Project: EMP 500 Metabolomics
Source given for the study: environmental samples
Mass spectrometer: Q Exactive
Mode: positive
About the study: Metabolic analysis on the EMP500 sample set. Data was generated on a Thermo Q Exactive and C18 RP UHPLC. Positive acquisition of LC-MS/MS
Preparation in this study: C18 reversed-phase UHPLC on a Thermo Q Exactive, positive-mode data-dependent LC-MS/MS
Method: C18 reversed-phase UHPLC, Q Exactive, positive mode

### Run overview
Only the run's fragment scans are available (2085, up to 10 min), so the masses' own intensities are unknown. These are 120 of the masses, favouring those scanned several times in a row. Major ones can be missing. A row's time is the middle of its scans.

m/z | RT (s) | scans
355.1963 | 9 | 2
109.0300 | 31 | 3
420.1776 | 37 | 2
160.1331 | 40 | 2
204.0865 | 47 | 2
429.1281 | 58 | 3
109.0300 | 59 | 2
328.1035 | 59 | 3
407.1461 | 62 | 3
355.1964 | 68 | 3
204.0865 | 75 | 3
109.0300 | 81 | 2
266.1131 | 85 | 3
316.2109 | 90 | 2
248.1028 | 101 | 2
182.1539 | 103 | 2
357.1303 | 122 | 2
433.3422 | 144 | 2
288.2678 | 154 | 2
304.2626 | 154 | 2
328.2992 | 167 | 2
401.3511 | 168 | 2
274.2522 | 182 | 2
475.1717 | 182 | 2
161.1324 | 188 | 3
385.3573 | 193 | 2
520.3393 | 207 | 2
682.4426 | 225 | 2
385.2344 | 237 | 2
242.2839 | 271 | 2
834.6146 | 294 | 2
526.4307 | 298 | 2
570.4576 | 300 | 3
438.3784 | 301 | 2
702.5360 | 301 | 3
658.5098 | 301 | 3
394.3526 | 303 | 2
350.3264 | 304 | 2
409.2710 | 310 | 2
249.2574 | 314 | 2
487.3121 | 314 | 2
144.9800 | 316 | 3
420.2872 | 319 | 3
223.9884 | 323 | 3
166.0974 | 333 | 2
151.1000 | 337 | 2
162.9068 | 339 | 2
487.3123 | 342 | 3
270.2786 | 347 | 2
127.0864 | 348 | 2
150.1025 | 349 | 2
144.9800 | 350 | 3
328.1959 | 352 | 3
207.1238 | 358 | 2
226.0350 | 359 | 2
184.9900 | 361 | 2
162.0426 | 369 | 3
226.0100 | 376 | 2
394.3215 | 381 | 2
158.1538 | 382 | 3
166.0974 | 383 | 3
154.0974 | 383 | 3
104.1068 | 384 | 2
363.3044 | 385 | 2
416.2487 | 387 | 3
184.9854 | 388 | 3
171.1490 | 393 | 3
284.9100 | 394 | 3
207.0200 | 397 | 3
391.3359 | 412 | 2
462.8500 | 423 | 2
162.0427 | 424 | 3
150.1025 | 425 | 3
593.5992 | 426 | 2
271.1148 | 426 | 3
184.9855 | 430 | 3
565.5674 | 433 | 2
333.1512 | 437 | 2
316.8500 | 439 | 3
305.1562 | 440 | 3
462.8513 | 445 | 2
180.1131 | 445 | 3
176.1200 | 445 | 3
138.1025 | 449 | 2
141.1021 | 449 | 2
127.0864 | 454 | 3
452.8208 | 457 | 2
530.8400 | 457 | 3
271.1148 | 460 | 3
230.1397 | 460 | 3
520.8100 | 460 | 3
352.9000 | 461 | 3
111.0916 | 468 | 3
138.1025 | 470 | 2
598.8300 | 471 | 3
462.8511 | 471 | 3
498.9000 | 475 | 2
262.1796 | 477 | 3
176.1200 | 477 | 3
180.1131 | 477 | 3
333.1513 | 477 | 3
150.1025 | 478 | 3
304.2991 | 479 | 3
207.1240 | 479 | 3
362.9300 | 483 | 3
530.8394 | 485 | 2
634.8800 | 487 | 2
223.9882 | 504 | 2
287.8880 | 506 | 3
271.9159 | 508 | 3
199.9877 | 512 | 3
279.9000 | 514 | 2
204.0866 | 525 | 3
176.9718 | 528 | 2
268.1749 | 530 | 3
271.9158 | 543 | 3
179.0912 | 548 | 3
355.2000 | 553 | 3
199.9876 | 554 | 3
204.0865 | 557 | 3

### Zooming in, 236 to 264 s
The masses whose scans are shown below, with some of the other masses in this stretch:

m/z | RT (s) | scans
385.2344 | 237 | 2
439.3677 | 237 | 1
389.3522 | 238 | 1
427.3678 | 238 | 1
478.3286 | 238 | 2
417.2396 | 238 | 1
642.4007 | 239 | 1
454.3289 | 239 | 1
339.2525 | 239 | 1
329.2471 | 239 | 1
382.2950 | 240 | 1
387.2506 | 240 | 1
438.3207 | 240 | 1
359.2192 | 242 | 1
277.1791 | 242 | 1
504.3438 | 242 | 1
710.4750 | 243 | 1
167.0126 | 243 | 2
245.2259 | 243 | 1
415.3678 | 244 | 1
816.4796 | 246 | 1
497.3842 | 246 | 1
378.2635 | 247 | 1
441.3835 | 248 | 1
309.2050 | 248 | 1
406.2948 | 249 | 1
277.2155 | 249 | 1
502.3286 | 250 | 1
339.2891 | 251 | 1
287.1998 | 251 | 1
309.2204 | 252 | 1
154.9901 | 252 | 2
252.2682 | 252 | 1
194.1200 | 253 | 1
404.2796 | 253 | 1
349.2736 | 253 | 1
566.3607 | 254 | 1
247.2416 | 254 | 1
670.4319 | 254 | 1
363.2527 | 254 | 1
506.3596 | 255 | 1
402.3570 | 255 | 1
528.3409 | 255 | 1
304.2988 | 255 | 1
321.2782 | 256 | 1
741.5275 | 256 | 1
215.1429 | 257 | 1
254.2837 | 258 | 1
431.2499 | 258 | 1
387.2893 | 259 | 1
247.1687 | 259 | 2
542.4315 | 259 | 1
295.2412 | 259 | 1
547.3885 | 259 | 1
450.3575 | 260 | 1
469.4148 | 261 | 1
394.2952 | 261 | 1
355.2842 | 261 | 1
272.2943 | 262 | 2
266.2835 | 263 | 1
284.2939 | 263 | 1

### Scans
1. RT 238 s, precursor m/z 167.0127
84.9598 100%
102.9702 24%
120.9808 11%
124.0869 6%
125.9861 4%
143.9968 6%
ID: Likely inorganic or metal-containing ion.

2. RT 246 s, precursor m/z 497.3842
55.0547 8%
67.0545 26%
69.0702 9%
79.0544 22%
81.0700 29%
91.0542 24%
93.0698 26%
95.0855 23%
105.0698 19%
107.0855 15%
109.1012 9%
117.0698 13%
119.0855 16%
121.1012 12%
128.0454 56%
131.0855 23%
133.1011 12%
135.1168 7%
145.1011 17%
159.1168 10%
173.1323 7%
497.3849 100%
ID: Fragments with one fitting formula: 173.1323 C13H17+, 159.1168 C12H15+, 145.1011 C11H13+, 135.1168 C10H15+, 133.1011 C10H13+, 131.0855 C10H11+, 121.1012 C9H13+, 119.0855 C9H11+, 117.0698 C9H9+, 109.1012 C8H13+, 107.0855 C8H11+, 105.0698 C8H9+, 95.0855 C7H11+, 93.0698 C7H9+, 91.0542 C7H7+, 81.0700 C6H9+, 79.0544 C6H7+, 69.0702 C5H9+, 67.0545 C5H7+, 55.0547 C4H7+.

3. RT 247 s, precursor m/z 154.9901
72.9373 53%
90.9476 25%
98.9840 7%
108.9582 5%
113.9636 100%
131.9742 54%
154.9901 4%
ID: Likely inorganic or metal-containing ion.

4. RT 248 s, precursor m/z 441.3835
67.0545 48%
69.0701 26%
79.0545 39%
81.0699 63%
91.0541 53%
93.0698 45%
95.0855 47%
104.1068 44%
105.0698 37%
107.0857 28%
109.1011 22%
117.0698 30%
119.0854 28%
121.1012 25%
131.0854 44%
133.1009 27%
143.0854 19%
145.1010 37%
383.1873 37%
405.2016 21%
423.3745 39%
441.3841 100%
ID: Ion C29H49N2O+; neutral C29H48N2O, RDBE 7; structure open.
Assigned peaks:
  67.0545 = C5H7+
  69.0701 = C5H9+
  79.0545 = C6H7+
  81.0699 = C6H9+
  91.0541 = C7H7+
  93.0698 = C7H9+
  95.0855 = C7H11+
  104.1068 = C5H14NO+
  105.0698 = C8H9+
  107.0857 = C8H11+
  109.1011 = C8H13+
  117.0698 = C9H9+
  119.0854 = C9H11+
  121.1012 = C9H13+
  131.0854 = C10H11+
  133.1009 = C10H13+
  143.0854 = C11H11+
  145.1010 = C11H13+
  423.3745 = C29H47N2+
  441.3841 = C29H49N2O+ precursor

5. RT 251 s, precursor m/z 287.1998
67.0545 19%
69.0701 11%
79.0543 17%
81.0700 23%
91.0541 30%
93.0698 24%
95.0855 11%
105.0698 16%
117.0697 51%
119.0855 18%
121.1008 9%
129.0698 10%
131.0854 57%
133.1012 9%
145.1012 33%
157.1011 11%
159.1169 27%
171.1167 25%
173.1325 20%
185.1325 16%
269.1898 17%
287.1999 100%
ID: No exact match. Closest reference: FA 20:5;O ([M+H-H2O]+ 301.2162), shifted by -14.0157 (-CH2). That gives C19H27O2+. The formula is firmer than the structure.
Assigned peaks:
  67.0545 = C5H7+
  69.0701 = C5H9+
  79.0543 = C6H7+
  81.0700 = C6H9+
  91.0541 = C7H7+
  93.0698 = C7H9+
  95.0855 = C7H11+
  105.0698 = C8H9+
  117.0697 = C9H9+
  119.0855 = C9H11+
  121.1008 = C9H13+
  129.0698 = C10H9+
  131.0854 = C10H11+
  133.1012 = C10H13+
  145.1012 = C11H13+
  157.1011 = C12H13+
  159.1169 = C12H15+
  171.1167 = C13H15+
  173.1325 = C13H17+
  185.1325 = C14H17+
  269.1898 = C19H25O+
  287.1999 = C19H27O2+ precursor

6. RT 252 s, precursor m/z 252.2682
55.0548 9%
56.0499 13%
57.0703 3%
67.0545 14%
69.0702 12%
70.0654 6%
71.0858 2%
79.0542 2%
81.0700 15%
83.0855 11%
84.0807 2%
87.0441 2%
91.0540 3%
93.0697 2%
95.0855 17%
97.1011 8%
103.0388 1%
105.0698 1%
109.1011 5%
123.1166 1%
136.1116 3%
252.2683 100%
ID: The ion is C17H34N+.
Assigned peaks:
  55.0548 = C4H7+
  56.0499 = C3H6N+
  57.0703 = C4H9+
  67.0545 = C5H7+
  69.0702 = C5H9+
  70.0654 = C4H8N+
  71.0858 = C5H11+
  79.0542 = C6H7+
  81.0700 = C6H9+
  83.0855 = C6H11+
  84.0807 = C5H10N+
  93.0697 = C7H9+
  95.0855 = C7H11+
  97.1011 = C7H13+
  109.1011 = C8H13+
  123.1166 = C9H15+
  252.2683 = C17H34N+ precursor

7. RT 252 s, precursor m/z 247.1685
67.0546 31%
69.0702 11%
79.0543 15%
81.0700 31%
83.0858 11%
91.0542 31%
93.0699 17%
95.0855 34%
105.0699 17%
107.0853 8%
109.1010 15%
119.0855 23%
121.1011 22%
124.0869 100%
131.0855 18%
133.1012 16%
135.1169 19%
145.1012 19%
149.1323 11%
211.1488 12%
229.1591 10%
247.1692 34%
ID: The ion is C16H23O2+.
Assigned peaks:
  67.0546 = C5H7+
  69.0702 = C5H9+
  79.0543 = C6H7+
  81.0700 = C6H9+
  83.0858 = C6H11+
  91.0542 = C7H7+
  93.0699 = C7H9+
  95.0855 = C7H11+
  105.0699 = C8H9+
  107.0853 = C8H11+
  109.1010 = C8H13+
  119.0855 = C9H11+
  121.1011 = C9H13+
  131.0855 = C10H11+
  133.1012 = C10H13+
  135.1169 = C10H15+
  145.1012 = C11H13+
  149.1323 = C11H17+
  211.1488 = C16H19+
  229.1591 = C16H21O+
  247.1692 = C16H23O2+ precursor

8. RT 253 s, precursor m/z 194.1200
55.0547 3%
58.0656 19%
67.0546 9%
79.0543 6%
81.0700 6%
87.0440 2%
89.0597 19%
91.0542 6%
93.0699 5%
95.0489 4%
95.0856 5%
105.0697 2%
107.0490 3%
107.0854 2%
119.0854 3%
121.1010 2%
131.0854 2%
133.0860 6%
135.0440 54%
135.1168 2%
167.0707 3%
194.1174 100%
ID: Ion C11H16NO2+, likely [M+H]+ of C11H15NO2; structure open.
Assigned peaks:
  55.0547 = C4H7+
  58.0656 = C3H8N+
  67.0546 = C5H7+
  79.0543 = C6H7+
  81.0700 = C6H9+
  87.0440 = C4H7O2+
  91.0542 = C7H7+
  93.0699 = C7H9+
  95.0489 = C6H7O+
  95.0856 = C7H11+
  105.0697 = C8H9+
  107.0490 = C7H7O+
  119.0854 = C9H11+
  135.0440 = C8H7O2+
  194.1174 = C11H16NO2+ precursor
Chance of each structure for C11H15NO2 [M+H]+:
  Butyl 4-aminobenzoate, CCCCOC(=O)c1ccc(N)cc1, p=0.20
  pentyl pyridine-4-carboxylate, CCCCCOC(=O)c1ccncc1, p=0.04
  other, p=0.76

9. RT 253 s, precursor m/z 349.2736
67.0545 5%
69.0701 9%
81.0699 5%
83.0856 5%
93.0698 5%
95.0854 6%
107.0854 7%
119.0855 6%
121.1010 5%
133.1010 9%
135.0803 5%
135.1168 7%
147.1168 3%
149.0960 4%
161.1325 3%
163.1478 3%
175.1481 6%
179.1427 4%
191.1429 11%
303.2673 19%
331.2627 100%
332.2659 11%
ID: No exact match. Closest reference: FA 18:3 ([M+H-H2O]+ 261.2213), shifted by +88.0524 (+C4H8O2). That gives C22H37O3+. The formula is firmer than the structure.
Assigned peaks:
  67.0545 = C5H7+
  69.0701 = C5H9+
  81.0699 = C6H9+
  83.0856 = C6H11+
  93.0698 = C7H9+
  95.0854 = C7H11+
  107.0854 = C8H11+
  119.0855 = C9H11+
  121.1010 = C9H13+
  133.1010 = C10H13+
  135.0803 = C9H11O+
  135.1168 = C10H15+
  147.1168 = C11H15+
  149.0960 = C10H13O+
  161.1325 = C12H17+
  163.1478 = C12H19+
  175.1481 = C13H19+
  179.1427 = C12H19O+
  331.2627 = C22H35O2+

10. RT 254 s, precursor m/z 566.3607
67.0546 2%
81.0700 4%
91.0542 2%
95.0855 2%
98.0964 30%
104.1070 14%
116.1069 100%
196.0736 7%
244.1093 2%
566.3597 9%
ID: Ranked ion formulas (unconfirmed): C31H53NO6P+ 0.54. If right, neutral C31H52NO6P, [M+H]+. Assuming C31H53NO6P+: peaks explained: 196.0736 C6H15NO4P+, 116.1069 C6H14NO+, 104.1070 C5H14NO+, 98.0964 C6H12N+, 81.0700 C6H9+.

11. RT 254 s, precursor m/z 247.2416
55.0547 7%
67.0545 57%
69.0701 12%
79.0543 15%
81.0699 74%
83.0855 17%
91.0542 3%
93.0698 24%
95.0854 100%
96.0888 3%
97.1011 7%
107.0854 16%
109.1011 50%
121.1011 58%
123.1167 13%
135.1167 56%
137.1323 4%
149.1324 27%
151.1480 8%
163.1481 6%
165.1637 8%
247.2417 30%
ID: The ion is C18H31+.
Assigned peaks:
  55.0547 = C4H7+
  67.0545 = C5H7+
  69.0701 = C5H9+
  79.0543 = C6H7+
  81.0699 = C6H9+
  83.0855 = C6H11+
  93.0698 = C7H9+
  95.0854 = C7H11+
  97.1011 = C7H13+
  107.0854 = C8H11+
  109.1011 = C8H13+
  121.1011 = C9H13+
  123.1167 = C9H15+
  135.1167 = C10H15+
  137.1323 = C10H17+
  149.1324 = C11H17+
  151.1480 = C11H19+
  163.1481 = C12H19+
  165.1637 = C12H21+
  247.2417 = C18H31+ precursor

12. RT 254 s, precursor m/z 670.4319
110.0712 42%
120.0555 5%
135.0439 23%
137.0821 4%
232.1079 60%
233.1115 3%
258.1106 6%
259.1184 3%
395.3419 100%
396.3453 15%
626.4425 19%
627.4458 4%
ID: Mass differences fit CO2 to 626.4425. Fragments with one fitting formula: 110.0712 C5H8N3+.

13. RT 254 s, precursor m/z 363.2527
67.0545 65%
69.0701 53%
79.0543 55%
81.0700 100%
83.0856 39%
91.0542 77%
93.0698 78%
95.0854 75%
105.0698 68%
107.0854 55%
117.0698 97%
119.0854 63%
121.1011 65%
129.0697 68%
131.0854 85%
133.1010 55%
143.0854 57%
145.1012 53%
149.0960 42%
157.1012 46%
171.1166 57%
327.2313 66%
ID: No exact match. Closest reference: 7-hydroxy-1,4a-dimethyl-9-oxo-7-propan-2-yl-2,3,4,4b,5,6,10,10a-octahydrophenanthrene-1-carboxylic acid, CC(C)C1(O)C=C2C(=O)CC3C(C)(C(=O)O)CCCC3(C)C2CC1 ([M+H]+ 335.2217), shifted by +28.0313 (+C2H4). That gives C22H34O4 ([M+H]+). The formula is firmer than the structure.
Assigned peaks:
  67.0545 = C5H7+
  69.0701 = C5H9+
  79.0543 = C6H7+
  81.0700 = C6H9+
  83.0856 = C6H11+
  91.0542 = C7H7+
  93.0698 = C7H9+
  95.0854 = C7H11+
  105.0698 = C8H9+
  107.0854 = C8H11+
  117.0698 = C9H9+
  119.0854 = C9H11+
  121.1011 = C9H13+
  129.0697 = C10H9+
  131.0854 = C10H11+
  133.1010 = C10H13+
  143.0854 = C11H11+
  145.1012 = C11H13+
  149.0960 = C10H13O+
  157.1012 = C12H13+
  171.1166 = C13H15+

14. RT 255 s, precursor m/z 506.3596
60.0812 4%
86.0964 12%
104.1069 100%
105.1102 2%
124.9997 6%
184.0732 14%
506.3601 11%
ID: Probably LPC O-18:2, C26H52NO6P, as [M+H]+.
Assigned peaks:
  60.0812 = C3H10N+
  86.0964 = C5H12N+
  104.1069 = C5H14NO+
  124.9997 = C2H6O4P+
  184.0732 = C5H15NO4P+
  506.3601 = C26H53NO6P+ precursor

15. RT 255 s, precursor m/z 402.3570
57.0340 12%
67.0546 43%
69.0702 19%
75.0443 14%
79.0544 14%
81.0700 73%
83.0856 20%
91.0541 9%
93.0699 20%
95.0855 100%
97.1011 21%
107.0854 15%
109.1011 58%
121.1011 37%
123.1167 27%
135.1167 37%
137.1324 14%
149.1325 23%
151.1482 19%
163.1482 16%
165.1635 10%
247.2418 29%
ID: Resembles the [M+NH4]+ spectrum of MG 18:1 (m/z 374.3265); the precursor differs by +C2H4. That gives C23H44O4 ([M+NH4]+). The link is tentative.
Assigned peaks:
  75.0443 = C3H7O2+
  79.0544 = C6H7+
  81.0700 = C6H9+
  83.0856 = C6H11+
  91.0541 = C7H7+
  93.0699 = C7H9+
  95.0855 = C7H11+
  97.1011 = C7H13+
  107.0854 = C8H11+
  109.1011 = C8H13+
  121.1011 = C9H13+
  123.1167 = C9H15+
  135.1167 = C10H15+
  137.1324 = C10H17+
  149.1325 = C11H17+
  151.1482 = C11H19+
  163.1482 = C12H19+
  165.1635 = C12H21+

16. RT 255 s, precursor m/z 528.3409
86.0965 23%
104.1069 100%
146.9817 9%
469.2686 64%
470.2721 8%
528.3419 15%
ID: Elutes with scan 14, and together they fit one molecule, C26H52NO6P, as [M+H]+ there and [M+Na]+ here. Probably LPC O-18:2, C26H52NO6P, as [M+Na]+.
Assigned peaks:
  86.0965 = C5H12N+
  104.1069 = C5H14NO+
  146.9817 = C2H5NaO4P+
  469.2686 = C23H43NaO6P+
  528.3419 = C26H52NNaO6P+ precursor

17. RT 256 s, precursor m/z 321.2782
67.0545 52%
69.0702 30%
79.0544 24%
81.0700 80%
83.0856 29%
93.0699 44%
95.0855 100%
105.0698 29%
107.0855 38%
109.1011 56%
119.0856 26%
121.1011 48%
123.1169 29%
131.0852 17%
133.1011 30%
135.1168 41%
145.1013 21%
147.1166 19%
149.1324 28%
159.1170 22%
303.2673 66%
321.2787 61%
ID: A weak lead: FA 21:3, C21H36O2, [M+H]+.
Assigned peaks:
  67.0545 = C5H7+
  69.0702 = C5H9+
  79.0544 = C6H7+
  81.0700 = C6H9+
  83.0856 = C6H11+
  93.0699 = C7H9+
  95.0855 = C7H11+
  105.0698 = C8H9+
  107.0855 = C8H11+
  109.1011 = C8H13+
  119.0856 = C9H11+
  121.1011 = C9H13+
  123.1169 = C9H15+
  131.0852 = C10H11+
  133.1011 = C10H13+
  135.1168 = C10H15+
  145.1013 = C11H13+
  147.1166 = C11H15+
  149.1324 = C11H17+
  159.1170 = C12H15+
  303.2673 = C21H35O+
  321.2787 = C21H37O2+ precursor

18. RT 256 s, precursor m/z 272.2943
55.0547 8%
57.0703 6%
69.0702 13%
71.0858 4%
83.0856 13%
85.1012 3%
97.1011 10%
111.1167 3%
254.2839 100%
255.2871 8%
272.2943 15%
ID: A weak lead: SPB 17:0;O, C17H37NO, [M+H]+.
Assigned peaks:
  55.0547 = C4H7+
  57.0703 = C4H9+
  69.0702 = C5H9+
  71.0858 = C5H11+
  83.0856 = C6H11+
  97.1011 = C7H13+
  254.2839 = C17H36N+
  272.2943 = C17H38NO+ precursor

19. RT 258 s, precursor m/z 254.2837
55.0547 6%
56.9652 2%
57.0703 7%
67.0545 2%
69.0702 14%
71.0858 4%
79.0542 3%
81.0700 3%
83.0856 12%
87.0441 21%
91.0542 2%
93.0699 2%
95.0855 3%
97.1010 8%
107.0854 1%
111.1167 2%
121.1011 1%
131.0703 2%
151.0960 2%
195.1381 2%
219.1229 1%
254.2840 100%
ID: Comes out with scan 18, and the two masses fit one molecule, C17H37NO, as [M+H]+ there and [M+H-H2O]+ here. That would make the ion C17H36N+.
Assigned peaks:
  55.0547 = C4H7+
  57.0703 = C4H9+
  67.0545 = C5H7+
  69.0702 = C5H9+
  71.0858 = C5H11+
  81.0700 = C6H9+
  83.0856 = C6H11+
  95.0855 = C7H11+
  97.1010 = C7H13+
  111.1167 = C8H15+
  254.2840 = C17H36N+ precursor

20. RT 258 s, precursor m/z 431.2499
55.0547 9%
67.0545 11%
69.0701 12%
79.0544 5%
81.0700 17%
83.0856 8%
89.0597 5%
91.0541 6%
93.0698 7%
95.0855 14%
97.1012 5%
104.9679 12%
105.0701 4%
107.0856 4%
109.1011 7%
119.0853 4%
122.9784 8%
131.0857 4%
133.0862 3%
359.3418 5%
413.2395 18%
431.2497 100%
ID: Ranked ion formulas (unconfirmed): C19H35N4O7+ 0.39. Mass differences fit H2O to 413.2395. Fragments with one fitting formula: 133.0862 C6H13O3+, 131.0857 C10H11+, 119.0853 C9H11+, 109.1011 C8H13+, 107.0856 C8H11+, 105.0701 C8H9+, 97.1012 C7H13+, 95.0855 C7H11+, 93.0698 C7H9+, 91.0541 C7H7+, 89.0597 C4H9O2+, 83.0856 C6H11+, 81.0700 C6H9+, 79.0544 C6H7+, 69.0701 C5H9+, 67.0545 C5H7+, 55.0547 C4H7+.

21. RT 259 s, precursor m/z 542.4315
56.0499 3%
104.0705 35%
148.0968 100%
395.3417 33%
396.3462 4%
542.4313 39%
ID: Ranked ion formulas (unconfirmed): C31H61NO4P+ 0.33; C33H56N3O3+ 0.31. Fragments with one fitting formula: 148.0968 C6H14NO3+, 104.0705 C4H10NO2+.

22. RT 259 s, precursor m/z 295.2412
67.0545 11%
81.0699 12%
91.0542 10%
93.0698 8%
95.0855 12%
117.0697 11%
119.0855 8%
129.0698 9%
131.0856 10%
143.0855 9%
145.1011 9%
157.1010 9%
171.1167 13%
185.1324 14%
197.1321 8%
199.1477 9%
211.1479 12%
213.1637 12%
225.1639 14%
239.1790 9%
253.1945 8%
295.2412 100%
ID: The ion is C22H31+.
Assigned peaks:
  67.0545 = C5H7+
  81.0699 = C6H9+
  91.0542 = C7H7+
  93.0698 = C7H9+
  95.0855 = C7H11+
  117.0697 = C9H9+
  119.0855 = C9H11+
  129.0698 = C10H9+
  131.0856 = C10H11+
  143.0855 = C11H11+
  145.1011 = C11H13+
  157.1010 = C12H13+
  171.1167 = C13H15+
  185.1324 = C14H17+
  197.1321 = C15H17+
  199.1477 = C15H19+
  211.1479 = C16H19+
  213.1637 = C16H21+
  225.1639 = C17H21+
  239.1790 = C18H23+
  253.1945 = C19H25+
  295.2412 = C22H31+ precursor

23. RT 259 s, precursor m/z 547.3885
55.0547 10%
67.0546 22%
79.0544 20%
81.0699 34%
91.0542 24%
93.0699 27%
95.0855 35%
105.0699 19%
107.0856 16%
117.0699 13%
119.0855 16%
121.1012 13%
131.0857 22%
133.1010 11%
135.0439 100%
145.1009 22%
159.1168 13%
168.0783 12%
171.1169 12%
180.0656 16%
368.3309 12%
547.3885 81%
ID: Ranked ion formulas (unconfirmed): C35H51N2O3+ 0.32. Fragments with one fitting formula: 171.1169 C13H15+, 159.1168 C12H15+, 145.1009 C11H13+, 133.1010 C10H13+, 131.0857 C10H11+, 121.1012 C9H13+, 119.0855 C9H11+, 117.0699 C9H9+, 107.0856 C8H11+, 105.0699 C8H9+, 95.0855 C7H11+, 93.0699 C7H9+, 91.0542 C7H7+, 81.0699 C6H9+, 79.0544 C6H7+, 67.0546 C5H7+, 55.0547 C4H7+.

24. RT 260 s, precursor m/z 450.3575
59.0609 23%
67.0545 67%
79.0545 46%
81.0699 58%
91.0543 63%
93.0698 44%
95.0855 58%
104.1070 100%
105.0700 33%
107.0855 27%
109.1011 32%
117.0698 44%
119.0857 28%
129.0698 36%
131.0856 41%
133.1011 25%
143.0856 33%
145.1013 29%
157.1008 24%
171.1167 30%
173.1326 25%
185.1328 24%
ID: Best ion formula, uncertain: C27H48NO4+.
Assigned peaks:
  67.0545 = C5H7+
  79.0545 = C6H7+
  81.0699 = C6H9+
  91.0543 = C7H7+
  93.0698 = C7H9+
  95.0855 = C7H11+
  104.1070 = C5H14NO+
  105.0700 = C8H9+
  107.0855 = C8H11+
  109.1011 = C8H13+
  117.0698 = C9H9+
  119.0857 = C9H11+
  129.0698 = C10H9+
  131.0856 = C10H11+
  133.1011 = C10H13+
  143.0856 = C11H11+
  145.1013 = C11H13+
  157.1008 = C12H13+
  171.1167 = C13H15+
  173.1326 = C13H17+
  185.1328 = C14H17+

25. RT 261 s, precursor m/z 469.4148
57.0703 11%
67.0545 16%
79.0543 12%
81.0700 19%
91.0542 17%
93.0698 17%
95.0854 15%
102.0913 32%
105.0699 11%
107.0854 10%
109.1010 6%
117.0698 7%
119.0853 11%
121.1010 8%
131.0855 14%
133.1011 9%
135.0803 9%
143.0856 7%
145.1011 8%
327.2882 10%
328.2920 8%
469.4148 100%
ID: Ranked ion formulas (unconfirmed): C31H53N2O+ 0.51. If right, neutral C31H52N2O, [M+H]+. Assuming C31H53N2O+: peaks explained: 145.1011 C11H13+, 143.0856 C11H11+, 135.0803 C9H11O+, 133.1011 C10H13+, 131.0855 C10H11+, 121.1010 C9H13+, 119.0853 C9H11+, 117.0698 C9H9+, 109.1010 C8H13+, 107.0854 C8H11+, 105.0699 C8H9+, 102.0913 C5H12NO+, 95.0854 C7H11+, 93.0698 C7H9+, 91.0542 C7H7+, 81.0700 C6H9+, 79.0543 C6H7+, 67.0545 C5H7+, 57.0703 C4H9+.

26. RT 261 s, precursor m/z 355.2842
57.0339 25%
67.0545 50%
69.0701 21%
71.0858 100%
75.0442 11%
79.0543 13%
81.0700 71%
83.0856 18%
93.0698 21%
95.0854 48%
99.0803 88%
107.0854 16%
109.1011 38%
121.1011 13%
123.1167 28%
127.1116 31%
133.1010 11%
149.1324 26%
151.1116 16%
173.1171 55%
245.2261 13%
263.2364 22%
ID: The ion is C21H39O4+.
Assigned peaks:
  57.0339 = C3H5O+
  67.0545 = C5H7+
  69.0701 = C5H9+
  71.0858 = C5H11+
  75.0442 = C3H7O2+
  79.0543 = C6H7+
  81.0700 = C6H9+
  83.0856 = C6H11+
  93.0698 = C7H9+
  95.0854 = C7H11+
  99.0803 = C6H11O+
  107.0854 = C8H11+
  109.1011 = C8H13+
  121.1011 = C9H13+
  123.1167 = C9H15+
  127.1116 = C8H15O+
  133.1010 = C10H13+
  149.1324 = C11H17+
  151.1116 = C10H15O+
  173.1171 = C9H17O3+
  245.2261 = C18H29+
  263.2364 = C18H31O+

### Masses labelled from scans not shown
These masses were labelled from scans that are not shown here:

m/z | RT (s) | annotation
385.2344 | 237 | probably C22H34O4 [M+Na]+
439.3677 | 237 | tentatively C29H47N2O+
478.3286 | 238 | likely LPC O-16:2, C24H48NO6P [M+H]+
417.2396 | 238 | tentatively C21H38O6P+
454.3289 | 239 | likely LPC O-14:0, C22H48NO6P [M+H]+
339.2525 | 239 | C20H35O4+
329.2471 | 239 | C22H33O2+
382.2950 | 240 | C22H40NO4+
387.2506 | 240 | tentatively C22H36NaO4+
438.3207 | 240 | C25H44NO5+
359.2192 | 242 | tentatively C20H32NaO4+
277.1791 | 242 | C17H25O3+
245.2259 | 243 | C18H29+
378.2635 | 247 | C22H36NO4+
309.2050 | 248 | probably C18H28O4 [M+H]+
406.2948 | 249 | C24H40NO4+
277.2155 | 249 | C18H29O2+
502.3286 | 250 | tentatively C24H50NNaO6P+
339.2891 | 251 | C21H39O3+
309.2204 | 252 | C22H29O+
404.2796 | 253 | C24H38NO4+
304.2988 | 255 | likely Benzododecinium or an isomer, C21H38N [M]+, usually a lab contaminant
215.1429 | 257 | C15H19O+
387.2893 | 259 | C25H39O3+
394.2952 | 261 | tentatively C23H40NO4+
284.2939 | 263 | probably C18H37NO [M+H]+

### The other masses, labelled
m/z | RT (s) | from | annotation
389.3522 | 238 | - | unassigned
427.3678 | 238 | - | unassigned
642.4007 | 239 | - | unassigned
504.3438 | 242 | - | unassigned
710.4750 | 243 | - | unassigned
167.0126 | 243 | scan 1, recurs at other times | probably an inorganic or metal-containing ion (perhaps background, or a peak's tail)
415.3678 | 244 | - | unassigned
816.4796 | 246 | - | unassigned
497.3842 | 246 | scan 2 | unassigned
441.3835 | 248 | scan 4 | C29H49N2O+
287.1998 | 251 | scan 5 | C19H27O2+
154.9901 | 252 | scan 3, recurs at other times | probably an inorganic or metal-containing ion (perhaps background, or a peak's tail)
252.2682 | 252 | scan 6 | C17H34N+
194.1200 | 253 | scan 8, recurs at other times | probably C11H15NO2 [M+H]+ (perhaps background, or a peak's tail)
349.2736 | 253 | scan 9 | C22H37O3+
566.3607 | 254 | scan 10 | unassigned
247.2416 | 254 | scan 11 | C18H31+
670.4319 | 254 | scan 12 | unassigned
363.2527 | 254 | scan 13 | probably C22H34O4 [M+H]+
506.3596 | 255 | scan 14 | likely LPC O-18:2, C26H52NO6P [M+H]+
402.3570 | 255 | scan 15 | probably C23H44O4 [M+NH4]+
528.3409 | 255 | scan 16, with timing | probably [M+Na]+ of the molecule that gives 506.3596 (likely LPC O-18:2)
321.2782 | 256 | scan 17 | tentatively FA 21:3, C21H36O2 [M+H]+
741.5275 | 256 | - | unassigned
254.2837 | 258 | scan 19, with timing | probably [M+H-H2O]+ of the molecule that gives 272.2943 (tentatively SPB 17:0;O)
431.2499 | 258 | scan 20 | unassigned
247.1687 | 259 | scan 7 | C16H23O2+
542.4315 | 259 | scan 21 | unassigned
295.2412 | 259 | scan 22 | C22H31+
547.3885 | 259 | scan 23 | unassigned
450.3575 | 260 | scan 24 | tentatively C27H48NO4+
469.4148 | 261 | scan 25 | unassigned
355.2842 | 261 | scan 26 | C21H39O4+
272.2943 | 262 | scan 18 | tentatively SPB 17:0;O, C17H37NO [M+H]+
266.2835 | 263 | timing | probably [M+H-H2O]+ of the molecule that gives 284.2939 (C18H37NO)

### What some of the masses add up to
- At 255 s, 2 masses probably come from one molecule, likely LPC O-18:2 (C26H52NO6P): 506.3596 [M+H]+ and 528.3409 [M+Na]+.
- At 262 s, 2 masses probably come from one molecule, tentatively SPB 17:0;O (C17H37NO): 272.2943 [M+H]+ and 254.2837 [M+H-H2O]+.
- At 263 s, 2 masses probably come from one molecule, C18H37NO: 284.2939 [M+H]+ and 266.2835 [M+H-H2O]+.